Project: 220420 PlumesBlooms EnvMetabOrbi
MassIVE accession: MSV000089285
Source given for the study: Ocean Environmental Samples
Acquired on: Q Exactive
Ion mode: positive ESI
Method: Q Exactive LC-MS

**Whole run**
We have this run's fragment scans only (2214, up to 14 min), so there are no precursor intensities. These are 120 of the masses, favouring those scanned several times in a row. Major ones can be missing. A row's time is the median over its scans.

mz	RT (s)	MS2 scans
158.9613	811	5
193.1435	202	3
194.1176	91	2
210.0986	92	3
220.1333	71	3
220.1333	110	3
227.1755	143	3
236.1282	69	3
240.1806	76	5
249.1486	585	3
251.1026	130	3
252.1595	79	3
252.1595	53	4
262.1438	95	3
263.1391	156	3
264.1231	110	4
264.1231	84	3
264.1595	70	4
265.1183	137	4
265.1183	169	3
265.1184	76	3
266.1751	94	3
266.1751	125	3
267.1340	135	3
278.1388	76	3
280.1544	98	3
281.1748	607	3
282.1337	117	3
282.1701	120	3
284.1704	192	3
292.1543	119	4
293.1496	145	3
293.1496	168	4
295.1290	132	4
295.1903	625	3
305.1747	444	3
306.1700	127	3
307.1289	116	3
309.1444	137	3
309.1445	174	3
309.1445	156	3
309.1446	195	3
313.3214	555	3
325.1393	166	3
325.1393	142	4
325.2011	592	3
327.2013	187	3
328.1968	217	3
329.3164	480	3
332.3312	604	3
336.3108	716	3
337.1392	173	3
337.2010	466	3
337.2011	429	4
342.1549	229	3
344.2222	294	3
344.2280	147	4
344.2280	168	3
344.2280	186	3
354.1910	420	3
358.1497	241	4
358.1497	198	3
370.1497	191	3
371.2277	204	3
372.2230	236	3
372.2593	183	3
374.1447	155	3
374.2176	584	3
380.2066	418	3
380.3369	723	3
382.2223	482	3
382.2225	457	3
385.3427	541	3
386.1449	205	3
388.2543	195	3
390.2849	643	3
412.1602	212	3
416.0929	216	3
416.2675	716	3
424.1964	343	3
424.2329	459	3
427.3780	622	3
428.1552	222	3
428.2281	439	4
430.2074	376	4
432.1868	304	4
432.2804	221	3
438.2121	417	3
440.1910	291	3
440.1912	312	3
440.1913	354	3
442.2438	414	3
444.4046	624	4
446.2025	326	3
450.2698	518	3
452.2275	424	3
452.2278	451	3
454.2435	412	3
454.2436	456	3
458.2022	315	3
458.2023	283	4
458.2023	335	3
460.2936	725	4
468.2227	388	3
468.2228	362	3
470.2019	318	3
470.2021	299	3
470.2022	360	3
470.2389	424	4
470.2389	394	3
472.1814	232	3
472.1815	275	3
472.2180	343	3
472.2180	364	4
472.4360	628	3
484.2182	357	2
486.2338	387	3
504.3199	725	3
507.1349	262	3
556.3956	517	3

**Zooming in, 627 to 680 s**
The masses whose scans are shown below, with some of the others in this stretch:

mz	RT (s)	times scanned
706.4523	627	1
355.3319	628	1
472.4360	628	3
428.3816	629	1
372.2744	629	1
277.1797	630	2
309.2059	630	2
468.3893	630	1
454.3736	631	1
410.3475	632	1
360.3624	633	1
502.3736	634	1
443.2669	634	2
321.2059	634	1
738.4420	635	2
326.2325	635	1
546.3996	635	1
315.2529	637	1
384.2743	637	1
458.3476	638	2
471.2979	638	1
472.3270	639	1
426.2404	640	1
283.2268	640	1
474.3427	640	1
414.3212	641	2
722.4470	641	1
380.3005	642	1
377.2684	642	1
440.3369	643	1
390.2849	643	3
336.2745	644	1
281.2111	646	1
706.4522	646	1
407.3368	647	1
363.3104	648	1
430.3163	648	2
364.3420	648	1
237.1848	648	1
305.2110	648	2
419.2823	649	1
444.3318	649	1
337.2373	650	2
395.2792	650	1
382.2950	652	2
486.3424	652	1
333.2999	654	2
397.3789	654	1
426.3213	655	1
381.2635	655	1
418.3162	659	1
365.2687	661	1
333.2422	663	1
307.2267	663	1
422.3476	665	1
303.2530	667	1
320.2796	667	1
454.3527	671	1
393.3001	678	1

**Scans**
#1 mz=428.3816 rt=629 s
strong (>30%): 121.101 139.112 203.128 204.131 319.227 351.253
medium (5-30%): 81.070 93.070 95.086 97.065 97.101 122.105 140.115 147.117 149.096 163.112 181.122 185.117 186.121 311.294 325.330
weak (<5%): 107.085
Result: Tentative composition C26H51O4+. The selected precursor is its M+1 isotope peak. (p = 0.63)

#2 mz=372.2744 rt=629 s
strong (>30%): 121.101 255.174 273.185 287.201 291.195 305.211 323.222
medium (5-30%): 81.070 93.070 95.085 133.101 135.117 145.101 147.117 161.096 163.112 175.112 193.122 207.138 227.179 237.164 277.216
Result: Likely formula C20H34O5 ([M+NH4]+, ion C20H38NO5+). (p = 0.99).
Fragment ions:
323.222: C19H31O4+
305.211: C19H29O3+
291.195: C18H27O3+
287.201: C19H27O2+
277.216: C18H29O2+
273.185: C18H25O2+
255.174: C18H23O+
227.179: C17H23+
193.122: C12H17O2+
175.112: C12H15O+
163.112: C11H15O+
161.096: C11H13O+
147.117: C11H15+
145.101: C11H13+
135.117: C10H15+
133.101: C10H13+
121.101: C9H13+
95.085: C7H11+
93.070: C7H9+
81.070: C6H9+

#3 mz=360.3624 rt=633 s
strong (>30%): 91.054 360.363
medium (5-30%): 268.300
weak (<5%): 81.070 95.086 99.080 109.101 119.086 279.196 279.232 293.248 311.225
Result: Cetalkonium, CCCCCCCCCCCCCCCC[N+](C)(C)Cc1ccccc1 or a close isomer (C25H46N, [M]+). (p = 0.93).
Fragment ions:
360.363: precursor
268.300: C18H38N+ (C7H8 lost)
119.086: C9H11+
95.086: C7H11+
91.054: C7H7+
81.070: C6H9+

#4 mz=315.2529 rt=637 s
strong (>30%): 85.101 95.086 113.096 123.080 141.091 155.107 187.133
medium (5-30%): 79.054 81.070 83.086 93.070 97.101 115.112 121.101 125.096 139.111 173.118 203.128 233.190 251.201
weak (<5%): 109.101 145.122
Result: Likely formula C18H34O4 ([M+H]+, ion C18H35O4+). (p = 0.83).
Fragment ions:
251.201: C16H27O2+
233.190: C16H25O+
203.128: C10H19O4+
187.133: C10H19O3+
173.118: C9H17O3+
155.107: C9H15O2+
145.122: C8H17O2+
141.091: C8H13O2+
139.111: C9H15O+
125.096: C8H13O+
123.080: C8H11O+
121.101: C9H13+
115.112: C7H15O+
113.096: C7H13O+
109.101: C8H13+
97.101: C7H13+
95.086: C7H11+
93.070: C7H9+
85.101: C6H13+
83.086: C6H11+
81.070: C6H9+
79.054: C6H7+

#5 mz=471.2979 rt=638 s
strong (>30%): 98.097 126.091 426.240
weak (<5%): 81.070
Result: Formula only (level 4): C23H39FN4O5, [M+H]+.
Fragment ions:
426.240: C21H33FN3O5+ (C2H7N lost)
126.091: C7H12NO+
98.097: C6H12N+
81.070: C6H9+

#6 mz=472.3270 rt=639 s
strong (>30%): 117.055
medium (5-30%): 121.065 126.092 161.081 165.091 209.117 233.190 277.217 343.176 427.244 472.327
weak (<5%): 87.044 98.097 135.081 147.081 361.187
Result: Likely formula C25H42O7 ([M+NH4]+, ion C25H46NO7+). (p = 0.98). Class: Benzene and substituted derivatives.
Fragment ions:
472.327: precursor
343.176: C17H27O7+
277.217: C18H29O2+
233.190: C16H25O+
209.117: C12H17O3+
165.091: C10H13O2+
161.081: C7H13O4+
147.081: C10H11O+
135.081: C9H11O+
121.065: C8H9O+
117.055: C5H9O3+
87.044: C4H7O2+
Chance of each structure for C25H42O7 [M+NH4]+:
0.21 COC(=O)COCCOCCOCCOCCOc1ccc(C(C)(C)CC(C)(C)C)cc1 (in silico)
0.04 CCCCCCCCc1ccc(OCCOCCOCCOCCOCC(=O)OC)cc1
0.75 something else

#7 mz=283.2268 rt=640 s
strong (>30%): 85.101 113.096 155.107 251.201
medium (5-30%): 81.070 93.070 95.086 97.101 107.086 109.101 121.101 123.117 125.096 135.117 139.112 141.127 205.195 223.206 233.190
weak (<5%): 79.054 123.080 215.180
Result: Composition C17H31O3+; not identified further. (p = 1.00).
Fragment ions:
251.201: C16H27O2+ (CH4O lost)
233.190: C16H25O+
223.206: C15H27O+ (C2H4O2 lost)
215.180: C16H23+
205.195: C15H25+ (C2H6O3 lost)
155.107: C9H15O2+
141.127: C9H17O+
139.112: C9H15O+
135.117: C10H15+
125.096: C8H13O+
123.117: C9H15+
123.080: C8H11O+
121.101: C9H13+
113.096: C7H13O+
109.101: C8H13+
107.086: C8H11+
97.101: C7H13+
95.086: C7H11+
93.070: C7H9+
85.101: C6H13+
81.070: C6H9+
79.054: C6H7+

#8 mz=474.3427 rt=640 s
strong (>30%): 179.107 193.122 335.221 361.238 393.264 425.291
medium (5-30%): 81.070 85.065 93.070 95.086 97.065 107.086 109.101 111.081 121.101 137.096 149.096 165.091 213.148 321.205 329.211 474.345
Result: Small ions: 149.096 C10H13O+, 137.096 C9H13O+, 121.101 C9H13+, 111.081 C7H11O+, 109.101 C8H13+, 107.086 C8H11+, 97.065 C6H9O+, 95.086 C7H11+, 93.070 C7H9+, 85.065 C5H9O+, 81.070 C6H9+. Formula candidates: C25H48NO7+, score 0.21.

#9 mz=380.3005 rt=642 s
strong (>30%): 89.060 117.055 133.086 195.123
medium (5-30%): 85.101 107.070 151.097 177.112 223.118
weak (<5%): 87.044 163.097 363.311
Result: Likely formula C19H38O6 ([M+NH4]+, ion C19H42NO6+). (p = 0.95).
Fragment ions:
223.118: C9H19O6+
195.123: C8H19O5+
177.112: C8H17O4+
163.097: C7H15O4+
151.097: C6H15O4+
133.086: C6H13O3+
117.055: C5H9O3+
107.070: C4H11O3+
89.060: C4H9O2+
87.044: C4H7O2+
85.101: C6H13+
Chance of each structure for C19H38O6 [M+NH4]+:
0.46 methyl 2-[2-[2-(2-decoxyethoxy)ethoxy]ethoxy]acetate, CCCCCCCCCCOCCOCCOCCOCC(=O)OC
0.54 something else

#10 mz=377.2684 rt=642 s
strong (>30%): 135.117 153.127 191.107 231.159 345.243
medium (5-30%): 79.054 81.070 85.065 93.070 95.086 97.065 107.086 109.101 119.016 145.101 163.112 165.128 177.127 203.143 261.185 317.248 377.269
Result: Composition C23H37O4+; not identified further. (p = 0.98).
Fragment ions:
377.269: precursor
345.243: C22H33O3+ (CH4O lost)
317.248: C21H33O2+ (C2H4O2 lost)
261.185: C17H25O2+
231.159: C12H23O4+
203.143: C14H19O+
191.107: C12H15O2+
177.127: C12H17O+
165.128: C11H17O+
163.112: C11H15O+
153.127: C10H17O+
145.101: C11H13+
135.117: C10H15+
109.101: C8H13+
107.086: C8H11+
97.065: C6H9O+
95.086: C7H11+
93.070: C7H9+
85.065: C5H9O+
81.070: C6H9+
79.054: C6H7+

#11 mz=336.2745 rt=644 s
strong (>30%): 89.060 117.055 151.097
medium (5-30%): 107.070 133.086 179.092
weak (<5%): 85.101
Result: Composition C17H38NO5+; not identified further. (p = 0.99).
Fragment ions:
179.092: C7H15O5+
151.097: C6H15O4+
117.055: C5H9O3+
107.070: C4H11O3+
85.101: C6H13+

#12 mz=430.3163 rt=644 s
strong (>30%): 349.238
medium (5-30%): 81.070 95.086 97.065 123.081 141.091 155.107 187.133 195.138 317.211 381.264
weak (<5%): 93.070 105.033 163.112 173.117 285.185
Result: Likely formula C23H40O6 ([M+NH4]+, ion C23H44NO6+). (p = 0.98).
Fragment ions:
381.264: C22H37O5+
349.238: C21H33O4+
317.211: C20H29O3+
195.138: C12H19O2+
187.133: C10H19O3+
155.107: C9H15O2+
141.091: C8H13O2+
123.081: C8H11O+
105.033: C7H5O+
97.065: C6H9O+
95.086: C7H11+
81.070: C6H9+

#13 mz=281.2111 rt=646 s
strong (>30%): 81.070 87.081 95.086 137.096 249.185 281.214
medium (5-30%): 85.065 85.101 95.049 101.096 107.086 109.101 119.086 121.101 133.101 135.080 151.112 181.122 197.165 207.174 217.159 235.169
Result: Composition C17H29O3+; not identified further. (p = 0.99).
Fragment ions:
281.214: precursor
249.185: C16H25O2+ (CH4O lost)
235.169: C15H23O2+ (C2H6O lost)
217.159: C15H21O+
207.174: C14H23O+ (C3H6O2 lost)
181.122: C11H17O2+
151.112: C10H15O+
137.096: C9H13O+
135.080: C9H11O+
133.101: C10H13+
121.101: C9H13+
119.086: C9H11+
109.101: C8H13+
107.086: C8H11+
101.096: C6H13O+
95.086: C7H11+
95.049: C6H7O+
87.081: C5H11O+
85.101: C6H13+
85.065: C5H9O+
81.070: C6H9+

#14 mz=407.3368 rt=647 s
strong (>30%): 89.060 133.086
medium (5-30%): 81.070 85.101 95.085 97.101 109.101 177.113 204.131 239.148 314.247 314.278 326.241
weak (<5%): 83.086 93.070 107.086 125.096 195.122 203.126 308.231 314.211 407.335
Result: Tentative: Laureth-5 (C22H46O6, [M+H]+), CCCCCCCCCCCCOCCOCCOCCOCCOCCO, or a close isomer. Chain, branch and double-bond positions are not determined.
Fragment ions:
407.335: precursor
239.148: C10H23O6+
195.122: C8H19O5+
97.101: C7H13+
85.101: C6H13+

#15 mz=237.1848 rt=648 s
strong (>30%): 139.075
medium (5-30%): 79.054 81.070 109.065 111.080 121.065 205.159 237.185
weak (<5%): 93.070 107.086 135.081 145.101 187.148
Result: Composition C15H25O2+; not identified further. (p = 1.00).
Fragment ions:
237.185: precursor
205.159: C14H21O+ (CH4O lost)
139.075: C8H11O2+ (C7H14 lost)
121.065: C8H9O+
111.080: C7H11O+
109.065: C7H9O+
93.070: C7H9+
81.070: C6H9+
79.054: C6H7+

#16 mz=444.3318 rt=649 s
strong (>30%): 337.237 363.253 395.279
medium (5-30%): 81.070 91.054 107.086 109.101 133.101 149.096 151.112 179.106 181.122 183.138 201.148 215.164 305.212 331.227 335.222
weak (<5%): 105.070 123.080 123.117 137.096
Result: Likely formula C24H42O6 ([M+NH4]+, ion C24H46NO6+). (p = 0.82).
Fragment ions:
395.279: C23H39O5+
363.253: C22H35O4+
331.227: C21H31O3+
215.164: C12H23O3+
201.148: C11H21O3+
183.138: C11H19O2+
181.122: C11H17O2+
179.106: C11H15O2+
151.112: C10H15O+
149.096: C10H13O+
137.096: C9H13O+
133.101: C10H13+
123.117: C9H15+
109.101: C8H13+
107.086: C8H11+
91.054: C7H7+
81.070: C6H9+

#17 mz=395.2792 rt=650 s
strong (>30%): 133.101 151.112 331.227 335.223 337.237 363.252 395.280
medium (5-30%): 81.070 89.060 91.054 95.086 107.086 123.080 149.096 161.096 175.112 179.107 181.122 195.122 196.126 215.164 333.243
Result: Composition C23H39O5+; not identified further. (p = 0.97).
Fragment ions:
395.280: precursor
363.252: C22H35O4+ (CH4O lost)
337.237: C20H33O4+ (C3H6O lost)
335.223: C20H31O4+ (C3H8O lost)
333.243: C21H33O3+ (C2H6O2 lost)
331.227: C21H31O3+
215.164: C12H23O3+
196.126: C15H16+•
195.122: C8H19O5+
181.122: C11H17O2+
179.107: C11H15O2+
175.112: C12H15O+
161.096: C11H13O+
151.112: C10H15O+
149.096: C10H13O+
133.101: C10H13+
123.080: C8H11O+
107.086: C8H11+
95.086: C7H11+
91.054: C7H7+
81.070: C6H9+

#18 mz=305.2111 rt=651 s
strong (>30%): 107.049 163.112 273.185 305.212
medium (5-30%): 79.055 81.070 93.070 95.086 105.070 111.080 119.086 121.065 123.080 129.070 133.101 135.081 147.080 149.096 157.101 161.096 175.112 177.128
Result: Composition C19H29O3+; not identified further. (p = 1.00).
Fragment ions:
305.212: precursor
273.185: C18H25O2+ (CH4O lost)
177.128: C12H17O+
175.112: C12H15O+
163.112: C11H15O+
161.096: C11H13O+
157.101: C12H13+
149.096: C10H13O+
147.080: C10H11O+
135.081: C9H11O+
133.101: C10H13+
129.070: C10H9+
123.080: C8H11O+
121.065: C8H9O+
119.086: C9H11+
111.080: C7H11O+
107.049: C7H7O+
105.070: C8H9+
95.086: C7H11+
93.070: C7H9+
81.070: C6H9+
79.055: C6H7+

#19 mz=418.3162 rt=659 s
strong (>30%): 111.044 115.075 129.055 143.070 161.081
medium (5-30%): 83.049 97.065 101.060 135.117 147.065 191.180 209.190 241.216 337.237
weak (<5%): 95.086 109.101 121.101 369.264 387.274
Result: Likely formula C22H40O6 ([M+NH4]+, ion C22H44NO6+). (p = 1.00).
Fragment ions:
387.274: C21H39O6+ (CH5N lost)
369.264: C21H37O5+
337.237: C20H33O4+
241.216: C15H29O2+
209.190: C14H25O+
191.180: C14H23+
161.081: C7H13O4+
147.065: C6H11O4+
143.070: C7H11O3+
135.117: C10H15+
129.055: C6H9O3+
115.075: C6H11O2+
111.044: C6H7O2+
101.060: C5H9O2+
97.065: C6H9O+
83.049: C5H7O+

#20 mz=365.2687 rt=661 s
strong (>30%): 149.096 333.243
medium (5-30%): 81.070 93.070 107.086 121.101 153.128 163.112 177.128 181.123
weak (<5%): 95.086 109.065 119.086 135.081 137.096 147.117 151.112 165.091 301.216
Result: Composition C22H37O4+; not identified further. (p = 1.00).
Fragment ions:
333.243: C21H33O3+ (CH4O lost)
301.216: C20H29O2+
181.123: C11H17O2+
177.128: C12H17O+
163.112: C11H15O+
153.128: C10H17O+
151.112: C10H15O+
149.096: C10H13O+
147.117: C11H15+
135.081: C9H11O+
121.101: C9H13+
107.086: C8H11+
93.070: C7H9+
81.070: C6H9+

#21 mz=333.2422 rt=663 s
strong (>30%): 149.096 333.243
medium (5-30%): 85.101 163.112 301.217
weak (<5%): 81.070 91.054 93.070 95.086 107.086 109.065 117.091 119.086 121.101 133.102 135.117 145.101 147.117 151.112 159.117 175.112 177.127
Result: Composition C21H33O3+; not identified further. (p = 1.00).
Fragment ions:
333.243: precursor
301.217: C20H29O2+ (CH4O lost)
177.127: C12H17O+
175.112: C12H15O+
163.112: C11H15O+
149.096: C10H13O+
145.101: C11H13+
135.117: C10H15+
121.101: C9H13+
109.065: C7H9O+
107.086: C8H11+
95.086: C7H11+
93.070: C7H9+
85.101: C6H13+
81.070: C6H9+

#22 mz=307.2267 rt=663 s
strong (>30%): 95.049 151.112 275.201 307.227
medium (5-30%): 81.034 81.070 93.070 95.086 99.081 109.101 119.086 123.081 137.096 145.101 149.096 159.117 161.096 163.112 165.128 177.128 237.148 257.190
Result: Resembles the [M+H-H2O]+ spectrum of FA 18:3;O2 (m/z 293.2111); the precursor differs by +CH2. That gives C19H31O3+. Treat the relationship as a lead only.
Fragment ions:
307.227: precursor
275.201: C18H27O2+ (CH4O lost)
237.148: C14H21O3+ (C5H10 lost)
177.128: C12H17O+
165.128: C11H17O+
163.112: C11H15O+
161.096: C11H13O+
159.117: C12H15+
151.112: C10H15O+
149.096: C10H13O+
145.101: C11H13+
137.096: C9H13O+
123.081: C8H11O+
119.086: C9H11+
109.101: C8H13+
99.081: C6H11O+
95.086: C7H11+
95.049: C6H7O+
93.070: C7H9+
81.070: C6H9+
81.034: C5H5O+

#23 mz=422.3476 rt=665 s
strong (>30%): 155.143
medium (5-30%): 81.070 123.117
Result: Level 4: C22H48NO6+.
Fragment ions:
155.143: C10H19O+
123.117: C9H15+
81.070: C6H9+

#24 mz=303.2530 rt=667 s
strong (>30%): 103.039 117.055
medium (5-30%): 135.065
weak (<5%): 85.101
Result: Likely formula C17H34O4 ([M+H]+, ion C17H35O4+). (p = 0.98).
Fragment ions:
135.065: C5H11O4+
117.055: C5H9O3+
103.039: C4H7O3+

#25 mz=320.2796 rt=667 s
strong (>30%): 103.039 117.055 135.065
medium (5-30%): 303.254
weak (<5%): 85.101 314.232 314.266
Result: Appears at about the same time as scan 24, and the two masses fit one molecule, C17H34O4, as [M+H]+ there and [M+NH4]+ here. Tentatively methyl 2-(2-dodecoxyethoxy)acetate, CCCCCCCCCCCCOCCOCC(=O)OC or a related isomer (C17H34O4, [M+NH4]+). (p = 0.50).
Fragment ions:
303.254: C17H35O4+ (NH3 lost)
135.065: C5H11O4+
117.055: C5H9O3+
103.039: C4H7O3+
Chance of each structure for C17H34O4 [M+NH4]+:
0.42 methyl 2-(2-dodecoxyethoxy)acetate, CCCCCCCCCCCCOCCOCC(=O)OC
0.58 something else

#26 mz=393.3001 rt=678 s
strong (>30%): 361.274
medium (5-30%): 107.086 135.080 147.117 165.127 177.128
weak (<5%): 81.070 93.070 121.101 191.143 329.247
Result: Composition C24H41O4+; not identified further. (p = 0.99).
Fragment ions:
361.274: C23H37O3+ (CH4O lost)
329.247: C22H33O2+
177.128: C12H17O+
165.127: C11H17O+
147.117: C11H15+
135.080: C9H11O+
107.086: C8H11+
93.070: C7H9+

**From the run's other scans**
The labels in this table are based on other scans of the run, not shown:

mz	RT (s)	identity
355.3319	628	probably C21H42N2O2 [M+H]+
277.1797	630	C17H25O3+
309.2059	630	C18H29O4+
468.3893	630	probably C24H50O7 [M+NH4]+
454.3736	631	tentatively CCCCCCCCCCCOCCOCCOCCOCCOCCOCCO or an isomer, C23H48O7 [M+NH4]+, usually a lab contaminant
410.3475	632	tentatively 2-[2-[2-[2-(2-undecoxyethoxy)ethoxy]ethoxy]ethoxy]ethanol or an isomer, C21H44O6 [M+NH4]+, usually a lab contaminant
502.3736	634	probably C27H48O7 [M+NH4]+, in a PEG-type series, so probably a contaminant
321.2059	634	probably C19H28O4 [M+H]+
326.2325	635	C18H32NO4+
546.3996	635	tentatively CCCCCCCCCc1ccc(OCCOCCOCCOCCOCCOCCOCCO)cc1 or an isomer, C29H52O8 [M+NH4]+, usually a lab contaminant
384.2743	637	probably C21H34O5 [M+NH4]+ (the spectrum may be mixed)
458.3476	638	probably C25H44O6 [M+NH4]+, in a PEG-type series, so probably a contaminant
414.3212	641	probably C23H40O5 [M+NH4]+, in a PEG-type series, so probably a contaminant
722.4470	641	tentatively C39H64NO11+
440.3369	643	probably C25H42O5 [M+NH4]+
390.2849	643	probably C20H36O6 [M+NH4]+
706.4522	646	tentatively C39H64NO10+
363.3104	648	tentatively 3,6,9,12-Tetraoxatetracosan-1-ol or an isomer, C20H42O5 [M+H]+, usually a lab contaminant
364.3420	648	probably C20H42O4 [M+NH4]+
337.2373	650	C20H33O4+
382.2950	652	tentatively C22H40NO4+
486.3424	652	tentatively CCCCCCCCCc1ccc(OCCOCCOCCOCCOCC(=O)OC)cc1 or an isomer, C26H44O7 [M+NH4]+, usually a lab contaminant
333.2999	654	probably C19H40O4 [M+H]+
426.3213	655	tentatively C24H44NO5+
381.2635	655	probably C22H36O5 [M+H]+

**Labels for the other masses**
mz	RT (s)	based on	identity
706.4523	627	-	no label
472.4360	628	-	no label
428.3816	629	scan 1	perhaps an isotope peak of C26H51O4+
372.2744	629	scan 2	probably C20H34O5 [M+NH4]+
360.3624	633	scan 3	Cetalkonium or an isomer, C25H46N [M]+, usually a lab contaminant
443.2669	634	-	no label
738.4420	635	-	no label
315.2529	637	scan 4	probably C18H34O4 [M+H]+
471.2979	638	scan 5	probably C23H39FN4O5 [M+H]+
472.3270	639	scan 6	probably C25H42O7 [M+NH4]+
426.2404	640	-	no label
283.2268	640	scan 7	C17H31O3+
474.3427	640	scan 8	no label
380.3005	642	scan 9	probably C19H38O6 [M+NH4]+
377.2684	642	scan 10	C23H37O4+
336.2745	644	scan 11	C17H38NO5+
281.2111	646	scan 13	C17H29O3+
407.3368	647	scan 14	tentatively Laureth-5 or an isomer, C22H46O6 [M+H]+, usually a lab contaminant
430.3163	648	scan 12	probably C23H40O6 [M+NH4]+
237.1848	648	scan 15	C15H25O2+
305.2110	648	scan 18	C19H29O3+
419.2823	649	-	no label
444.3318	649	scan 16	probably C24H42O6 [M+NH4]+, in a PEG-type series, so probably a contaminant
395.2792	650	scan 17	C23H39O5+
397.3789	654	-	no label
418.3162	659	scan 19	probably C22H40O6 [M+NH4]+
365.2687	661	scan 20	C22H37O4+
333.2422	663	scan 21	C21H33O3+
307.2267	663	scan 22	C19H31O3+
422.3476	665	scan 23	C22H48NO6+
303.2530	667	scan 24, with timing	probably [M+H]+ of the molecule that gives 320.2796 (tentatively methyl 2-(2-dodecoxyethoxy)acetate or an isomer), usually a lab contaminant
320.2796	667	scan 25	tentatively methyl 2-(2-dodecoxyethoxy)acetate or an isomer, C17H34O4 [M+NH4]+, usually a lab contaminant
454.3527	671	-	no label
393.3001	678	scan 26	C24H41O4+

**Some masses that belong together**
- At 667 s, 2 masses probably come from one molecule, tentatively methyl 2-(2-dodecoxyethoxy)acetate or an isomer (C17H34O4), usually a lab contaminant: 320.2796 [M+NH4]+ and 303.2530 [M+H]+.